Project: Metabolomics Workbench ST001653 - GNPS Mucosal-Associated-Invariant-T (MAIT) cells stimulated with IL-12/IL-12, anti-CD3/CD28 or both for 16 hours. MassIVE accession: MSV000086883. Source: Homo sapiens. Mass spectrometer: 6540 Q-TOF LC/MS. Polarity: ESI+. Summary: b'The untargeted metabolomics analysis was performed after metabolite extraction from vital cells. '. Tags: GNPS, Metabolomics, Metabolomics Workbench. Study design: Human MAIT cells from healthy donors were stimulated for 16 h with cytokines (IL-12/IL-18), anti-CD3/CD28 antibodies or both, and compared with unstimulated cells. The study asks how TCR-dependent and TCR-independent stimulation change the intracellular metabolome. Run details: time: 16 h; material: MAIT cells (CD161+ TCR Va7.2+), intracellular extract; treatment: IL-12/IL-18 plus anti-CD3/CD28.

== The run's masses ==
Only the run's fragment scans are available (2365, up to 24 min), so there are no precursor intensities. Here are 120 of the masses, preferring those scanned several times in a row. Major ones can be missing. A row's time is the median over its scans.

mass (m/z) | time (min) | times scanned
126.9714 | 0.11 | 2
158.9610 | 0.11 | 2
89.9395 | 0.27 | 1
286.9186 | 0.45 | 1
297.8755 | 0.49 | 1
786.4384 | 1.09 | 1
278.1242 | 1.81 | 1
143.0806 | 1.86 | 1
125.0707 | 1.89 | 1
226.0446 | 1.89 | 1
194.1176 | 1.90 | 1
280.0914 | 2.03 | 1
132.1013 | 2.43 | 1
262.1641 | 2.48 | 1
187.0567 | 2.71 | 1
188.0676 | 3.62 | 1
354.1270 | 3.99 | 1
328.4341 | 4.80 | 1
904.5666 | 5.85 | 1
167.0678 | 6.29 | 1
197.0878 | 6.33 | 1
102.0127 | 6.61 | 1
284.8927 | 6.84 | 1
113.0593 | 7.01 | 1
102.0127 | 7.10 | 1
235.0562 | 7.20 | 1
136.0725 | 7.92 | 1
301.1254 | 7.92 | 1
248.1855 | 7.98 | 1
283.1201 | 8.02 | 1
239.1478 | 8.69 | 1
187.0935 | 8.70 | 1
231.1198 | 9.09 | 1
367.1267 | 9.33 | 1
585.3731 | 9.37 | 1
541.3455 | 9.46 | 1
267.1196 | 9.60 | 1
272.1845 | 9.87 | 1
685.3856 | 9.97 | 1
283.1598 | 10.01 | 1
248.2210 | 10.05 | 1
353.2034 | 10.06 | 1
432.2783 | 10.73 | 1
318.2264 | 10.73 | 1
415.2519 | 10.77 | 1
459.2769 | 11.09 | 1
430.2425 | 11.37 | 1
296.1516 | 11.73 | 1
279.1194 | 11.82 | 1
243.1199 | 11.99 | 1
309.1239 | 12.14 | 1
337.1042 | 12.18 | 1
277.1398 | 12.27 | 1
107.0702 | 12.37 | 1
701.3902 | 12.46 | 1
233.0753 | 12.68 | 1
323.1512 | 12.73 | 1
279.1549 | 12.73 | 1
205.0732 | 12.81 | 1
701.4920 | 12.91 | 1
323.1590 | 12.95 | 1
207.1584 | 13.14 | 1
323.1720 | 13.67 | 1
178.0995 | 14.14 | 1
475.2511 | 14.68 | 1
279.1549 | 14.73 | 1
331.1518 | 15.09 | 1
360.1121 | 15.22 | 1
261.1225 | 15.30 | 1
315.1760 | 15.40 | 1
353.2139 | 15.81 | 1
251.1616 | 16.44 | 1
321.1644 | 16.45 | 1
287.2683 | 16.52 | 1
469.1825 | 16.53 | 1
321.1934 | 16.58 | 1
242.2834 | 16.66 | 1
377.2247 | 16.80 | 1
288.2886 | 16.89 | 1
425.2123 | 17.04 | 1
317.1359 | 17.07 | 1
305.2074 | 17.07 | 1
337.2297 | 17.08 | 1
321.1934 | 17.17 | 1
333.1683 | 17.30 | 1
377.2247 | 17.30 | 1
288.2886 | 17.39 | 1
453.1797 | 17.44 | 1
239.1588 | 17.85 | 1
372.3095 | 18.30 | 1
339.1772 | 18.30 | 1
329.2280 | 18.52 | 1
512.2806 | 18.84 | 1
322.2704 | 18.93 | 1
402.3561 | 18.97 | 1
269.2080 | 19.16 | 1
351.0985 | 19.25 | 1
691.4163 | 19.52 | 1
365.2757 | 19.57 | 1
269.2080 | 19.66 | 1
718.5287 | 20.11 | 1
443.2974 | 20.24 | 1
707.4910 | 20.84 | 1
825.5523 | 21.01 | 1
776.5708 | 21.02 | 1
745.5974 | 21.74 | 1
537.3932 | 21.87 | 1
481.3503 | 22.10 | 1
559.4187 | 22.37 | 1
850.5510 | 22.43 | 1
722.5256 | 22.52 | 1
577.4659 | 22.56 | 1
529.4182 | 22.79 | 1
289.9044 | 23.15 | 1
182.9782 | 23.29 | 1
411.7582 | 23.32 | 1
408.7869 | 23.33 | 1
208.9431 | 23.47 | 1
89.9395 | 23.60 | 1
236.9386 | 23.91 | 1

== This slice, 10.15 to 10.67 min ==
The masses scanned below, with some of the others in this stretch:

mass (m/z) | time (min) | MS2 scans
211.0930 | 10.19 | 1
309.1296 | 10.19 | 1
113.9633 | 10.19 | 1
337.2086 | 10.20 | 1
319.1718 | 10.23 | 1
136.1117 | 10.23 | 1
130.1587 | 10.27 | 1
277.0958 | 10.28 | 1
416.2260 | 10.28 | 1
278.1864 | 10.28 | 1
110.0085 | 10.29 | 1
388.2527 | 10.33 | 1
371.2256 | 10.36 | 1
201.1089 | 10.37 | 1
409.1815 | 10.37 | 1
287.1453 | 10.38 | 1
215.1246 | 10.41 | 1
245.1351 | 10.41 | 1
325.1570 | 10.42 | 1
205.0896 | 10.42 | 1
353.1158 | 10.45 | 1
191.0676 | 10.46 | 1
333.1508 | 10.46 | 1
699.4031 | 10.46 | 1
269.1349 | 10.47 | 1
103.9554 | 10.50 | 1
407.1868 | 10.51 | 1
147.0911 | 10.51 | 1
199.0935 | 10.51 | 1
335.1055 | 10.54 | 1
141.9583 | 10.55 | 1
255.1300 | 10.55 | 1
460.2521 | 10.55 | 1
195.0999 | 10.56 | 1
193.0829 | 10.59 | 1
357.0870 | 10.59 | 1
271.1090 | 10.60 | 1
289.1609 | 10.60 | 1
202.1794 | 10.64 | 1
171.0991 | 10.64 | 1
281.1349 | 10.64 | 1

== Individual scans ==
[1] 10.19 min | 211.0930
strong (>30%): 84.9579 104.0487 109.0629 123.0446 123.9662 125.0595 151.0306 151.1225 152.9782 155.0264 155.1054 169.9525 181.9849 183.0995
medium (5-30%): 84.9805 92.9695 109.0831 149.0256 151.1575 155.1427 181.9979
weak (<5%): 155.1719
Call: Formula: undetermined. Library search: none.

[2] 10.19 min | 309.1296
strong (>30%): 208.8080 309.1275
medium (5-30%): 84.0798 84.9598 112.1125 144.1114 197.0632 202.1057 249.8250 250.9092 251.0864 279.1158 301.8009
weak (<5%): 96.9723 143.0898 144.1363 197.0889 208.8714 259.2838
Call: Formula: undetermined. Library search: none.

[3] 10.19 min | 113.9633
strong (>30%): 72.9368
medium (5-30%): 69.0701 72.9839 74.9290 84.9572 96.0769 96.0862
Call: Reads as inorganic or metal-containing ion. (p = 0.65)

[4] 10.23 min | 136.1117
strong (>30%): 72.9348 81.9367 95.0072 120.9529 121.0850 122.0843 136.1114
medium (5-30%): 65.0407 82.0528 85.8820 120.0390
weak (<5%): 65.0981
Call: Ion formula probably C9H14N+. Some main peaks are unassigned, so the spectrum may be mixed.

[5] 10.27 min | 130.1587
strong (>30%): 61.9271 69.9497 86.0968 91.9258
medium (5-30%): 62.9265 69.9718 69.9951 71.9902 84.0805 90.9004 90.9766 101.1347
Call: Ion formula probably C8H20N+. Some main peaks are unassigned, so the spectrum may be mixed.

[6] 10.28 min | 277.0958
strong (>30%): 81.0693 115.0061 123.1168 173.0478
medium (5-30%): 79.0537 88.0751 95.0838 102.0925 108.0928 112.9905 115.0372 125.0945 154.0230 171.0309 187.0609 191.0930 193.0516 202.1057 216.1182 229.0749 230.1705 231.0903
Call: Losses from the precursor: CH2O2 to 231.0903. Formula: undetermined. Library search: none.

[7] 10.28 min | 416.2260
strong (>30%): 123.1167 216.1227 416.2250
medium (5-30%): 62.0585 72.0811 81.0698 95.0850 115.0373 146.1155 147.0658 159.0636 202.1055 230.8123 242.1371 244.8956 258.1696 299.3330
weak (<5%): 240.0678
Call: Ion C20H34NO8+, likely [M+H]+ of C20H33NO8; structure open. (p = 0.75).
Annotated peaks:
  72.0811 C4H10N+
  81.0698 C6H9+
  95.0850 C7H11+
  123.1167 C9H15+
  147.0658 C6H11O4+
  216.1227 C10H18NO4+
  242.1371 C12H20NO4+
  258.1696 C13H24NO4+
  416.2250 C20H34NO8+ (precursor)
Structure candidates for C20H33NO8 [M+H]+, most likely first:
  COC(=O)CCC(=O)OCCN1C(C)(C)CC(OC(=O)CCC(=O)O)CC1(C)C (in silico) (13%)
  not listed (87%)

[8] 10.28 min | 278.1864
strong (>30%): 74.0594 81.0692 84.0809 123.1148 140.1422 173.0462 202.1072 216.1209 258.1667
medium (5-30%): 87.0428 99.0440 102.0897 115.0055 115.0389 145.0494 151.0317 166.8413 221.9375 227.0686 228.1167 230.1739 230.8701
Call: Formula: undetermined. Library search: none.

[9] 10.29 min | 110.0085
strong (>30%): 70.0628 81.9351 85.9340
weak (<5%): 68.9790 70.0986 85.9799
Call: Reads as inorganic or metal-containing ion. (p = 0.65)

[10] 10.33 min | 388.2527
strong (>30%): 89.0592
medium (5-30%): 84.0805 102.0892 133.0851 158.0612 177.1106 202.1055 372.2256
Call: [M+NH4]+ of C16H34O9, probably Octaethylene glycol, OCCOCCOCCOCCOCCOCCOCCOCCO. This scan alone may not settle the call. (p = 0.85).
Annotated peaks:
  89.0592 C4H9O2+ from *CCOCCO
  133.0851 C6H13O3+ from *CCOCCOCCO
Structure candidates for C16H34O9 [M+NH4]+, most likely first:
  Octaethylene glycol, OCCOCCOCCOCCOCCOCCOCCOCCO (85%)
  not listed (15%)

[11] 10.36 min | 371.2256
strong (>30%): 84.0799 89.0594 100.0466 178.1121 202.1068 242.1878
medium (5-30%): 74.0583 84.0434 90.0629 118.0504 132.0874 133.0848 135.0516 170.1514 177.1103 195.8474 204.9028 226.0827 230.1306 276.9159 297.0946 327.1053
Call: Comes out with scan 10, and together they fit one molecule, C16H34O9, as [M+NH4]+ there and [M+H]+ here. Going by this scan only: Formula: undetermined. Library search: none.

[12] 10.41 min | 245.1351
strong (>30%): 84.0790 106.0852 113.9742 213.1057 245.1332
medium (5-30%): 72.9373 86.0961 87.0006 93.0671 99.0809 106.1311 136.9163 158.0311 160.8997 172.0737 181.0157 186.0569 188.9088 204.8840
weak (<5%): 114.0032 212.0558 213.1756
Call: Formula: undetermined. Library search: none.

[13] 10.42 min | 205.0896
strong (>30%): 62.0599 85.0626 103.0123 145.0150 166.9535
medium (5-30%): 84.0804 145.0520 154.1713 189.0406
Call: Formula: undetermined. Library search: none.

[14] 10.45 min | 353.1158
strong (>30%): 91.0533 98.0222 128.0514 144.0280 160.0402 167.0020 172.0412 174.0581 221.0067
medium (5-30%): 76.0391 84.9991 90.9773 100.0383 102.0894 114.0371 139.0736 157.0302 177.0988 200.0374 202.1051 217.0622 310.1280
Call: Composition C16H21N2O5S+; not identified further. This scan alone may not settle the call.

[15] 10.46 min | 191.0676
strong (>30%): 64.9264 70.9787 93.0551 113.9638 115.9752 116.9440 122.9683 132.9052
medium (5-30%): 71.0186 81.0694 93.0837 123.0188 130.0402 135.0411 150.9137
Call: Formula: undetermined. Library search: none.

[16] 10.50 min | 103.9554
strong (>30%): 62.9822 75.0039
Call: Reads as inorganic or metal-containing ion. This scan alone may not settle the call. (p = 0.74)

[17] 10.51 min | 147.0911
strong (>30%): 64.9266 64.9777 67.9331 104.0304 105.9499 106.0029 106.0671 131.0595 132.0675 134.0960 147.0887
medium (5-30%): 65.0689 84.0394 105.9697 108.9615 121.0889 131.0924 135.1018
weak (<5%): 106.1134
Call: Ion formula probably C9H11N2+. Some main peaks are unassigned, so the spectrum may be mixed.

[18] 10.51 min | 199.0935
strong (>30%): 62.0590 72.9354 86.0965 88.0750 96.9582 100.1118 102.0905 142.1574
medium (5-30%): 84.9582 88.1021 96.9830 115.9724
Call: Formula: undetermined. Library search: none.

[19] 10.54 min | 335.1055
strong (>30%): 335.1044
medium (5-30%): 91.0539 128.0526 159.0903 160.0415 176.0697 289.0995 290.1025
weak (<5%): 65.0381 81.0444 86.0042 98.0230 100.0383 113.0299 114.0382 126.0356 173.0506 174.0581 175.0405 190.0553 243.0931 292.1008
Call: [M+H]+ of C16H18N2O4S; probably Penicillin G, CC1(C)SC2C(NC(=O)Cc3ccccc3)C(=O)N2C1C(=O)O or a near isomer. (p = 0.82). Likely class: Peptidomimetics.
Annotated peaks:
  65.0381 C5H5+
  81.0444 C4H5N2+
  91.0539 C7H7+
  98.0230 C4H4NO2+
  100.0383 C4H6NO2+
  128.0526 C6H10NS+
  160.0415 C6H10NO2S+
  174.0581 C7H12NO2S+
  176.0697 C10H10NO2+
  190.0553 C10H10N2S+•
  289.0995 C15H17N2O2S+ loss of CH2O2
  292.1008 C15H18NO3S+ loss of HNCO
  335.1044 C16H19N2O4S+ (precursor)

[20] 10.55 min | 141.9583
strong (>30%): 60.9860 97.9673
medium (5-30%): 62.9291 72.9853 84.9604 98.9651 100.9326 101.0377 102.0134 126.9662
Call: Reads as inorganic or metal-containing ion. (p = 0.80)

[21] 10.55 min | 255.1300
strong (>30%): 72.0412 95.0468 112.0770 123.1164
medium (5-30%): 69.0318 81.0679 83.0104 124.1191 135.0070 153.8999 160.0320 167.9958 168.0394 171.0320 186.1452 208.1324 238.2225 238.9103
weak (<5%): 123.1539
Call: Formula: undetermined. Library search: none.

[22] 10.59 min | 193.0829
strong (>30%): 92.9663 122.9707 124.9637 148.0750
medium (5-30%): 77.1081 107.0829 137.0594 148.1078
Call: Losses from the precursor: C3H2O3 to 107.0829. Formula: undetermined. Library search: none.

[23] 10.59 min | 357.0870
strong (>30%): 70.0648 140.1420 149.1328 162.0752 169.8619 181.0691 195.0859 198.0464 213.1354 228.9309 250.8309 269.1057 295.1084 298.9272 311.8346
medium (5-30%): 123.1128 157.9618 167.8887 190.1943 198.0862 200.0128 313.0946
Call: Appears at about the same time as scan 19, and the two masses fit one molecule, C16H18N2O4S, as [M+H]+ there and [M+Na]+ here. Tentatively Penicillin G, CC1(C)SC2C(NC(=O)Cc3ccccc3)C(=O)N2C1C(=O)O or a related isomer (C16H18N2O4S, [M+Na]+).

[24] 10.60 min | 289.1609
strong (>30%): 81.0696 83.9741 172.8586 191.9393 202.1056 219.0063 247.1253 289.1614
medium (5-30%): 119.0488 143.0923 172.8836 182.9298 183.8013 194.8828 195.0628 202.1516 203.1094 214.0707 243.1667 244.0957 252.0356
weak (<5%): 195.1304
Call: Formula: undetermined. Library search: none.

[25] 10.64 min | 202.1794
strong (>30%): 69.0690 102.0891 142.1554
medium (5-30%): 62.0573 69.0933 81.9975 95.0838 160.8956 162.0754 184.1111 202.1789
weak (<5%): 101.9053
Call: Ion formula probably C11H24NO2+. Some main peaks are unassigned, so the spectrum may be mixed.

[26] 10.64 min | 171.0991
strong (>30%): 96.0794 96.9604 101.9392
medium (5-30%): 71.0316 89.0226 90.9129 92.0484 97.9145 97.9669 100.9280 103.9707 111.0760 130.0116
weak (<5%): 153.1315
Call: Formula: undetermined. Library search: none.

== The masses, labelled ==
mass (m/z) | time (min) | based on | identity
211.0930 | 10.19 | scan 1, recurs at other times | no label (perhaps background, or a peak's tail)
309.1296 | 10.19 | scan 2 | no label
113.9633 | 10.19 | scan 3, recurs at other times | probably an inorganic or metal-containing ion (perhaps background, or a peak's tail)
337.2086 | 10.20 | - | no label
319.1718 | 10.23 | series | probably a PEG-type polymer or detergent, in a series with steps of C2H4O
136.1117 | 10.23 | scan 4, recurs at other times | tentatively C9H14N+ (the spectrum may be mixed) (perhaps background, or a peak's tail)
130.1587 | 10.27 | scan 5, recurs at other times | tentatively C8H20N+ (the spectrum may be mixed) (perhaps background, or a peak's tail)
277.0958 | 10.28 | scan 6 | no label
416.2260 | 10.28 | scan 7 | probably C20H33NO8 [M+H]+
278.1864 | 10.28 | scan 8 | no label
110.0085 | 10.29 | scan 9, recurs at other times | probably an inorganic or metal-containing ion (perhaps background, or a peak's tail)
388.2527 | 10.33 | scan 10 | likely Octaethylene glycol, C16H34O9 [M+NH4]+, usually a lab contaminant
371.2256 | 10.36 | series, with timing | probably [M+H]+ of the molecule that gives 388.2527 (likely Octaethylene glycol), usually a lab contaminant
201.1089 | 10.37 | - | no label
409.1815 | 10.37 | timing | probably [M+K]+ of the molecule that gives 388.2527 (likely Octaethylene glycol), usually a lab contaminant
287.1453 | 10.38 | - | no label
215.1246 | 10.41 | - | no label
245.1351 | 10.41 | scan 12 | no label
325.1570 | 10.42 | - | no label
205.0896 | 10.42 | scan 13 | no label
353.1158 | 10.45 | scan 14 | probably C16H21N2O5S+
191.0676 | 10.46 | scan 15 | no label
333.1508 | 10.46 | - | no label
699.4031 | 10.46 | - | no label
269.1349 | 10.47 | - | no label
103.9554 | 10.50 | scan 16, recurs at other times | probably an inorganic or metal-containing ion (perhaps background, or a peak's tail)
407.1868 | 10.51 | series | probably a PEG-type polymer or detergent, in a series with steps of C2H4O
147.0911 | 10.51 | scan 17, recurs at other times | tentatively C9H11N2+ (the spectrum may be mixed) (perhaps background, or a peak's tail)
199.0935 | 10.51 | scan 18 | no label
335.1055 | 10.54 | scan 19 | likely Penicillin G or an isomer, C16H18N2O4S [M+H]+
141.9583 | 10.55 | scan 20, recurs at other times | probably an inorganic or metal-containing ion (perhaps background, or a peak's tail)
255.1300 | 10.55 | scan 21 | no label
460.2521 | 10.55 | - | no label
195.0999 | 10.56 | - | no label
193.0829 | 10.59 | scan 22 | no label
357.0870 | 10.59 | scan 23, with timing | probably [M+Na]+ of the molecule that gives 335.1055 (likely Penicillin G or an isomer)
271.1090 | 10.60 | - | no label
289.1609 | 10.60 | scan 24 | no label
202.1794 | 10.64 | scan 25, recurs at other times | tentatively C11H24NO2+ (the spectrum may be mixed) (perhaps background, or a peak's tail)
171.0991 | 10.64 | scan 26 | no label
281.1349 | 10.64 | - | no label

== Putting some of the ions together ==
- At 10.33 min, 3 masses probably come from one molecule, likely Octaethylene glycol (C16H34O9), usually a lab contaminant: 388.2527 [M+NH4]+, 371.2256 [M+H]+ and 409.1815 [M+K]+.
- At 10.54 min, 2 masses probably come from one molecule, likely Penicillin G or an isomer (C16H18N2O4S): 335.1055 [M+H]+ and 357.0870 [M+Na]+.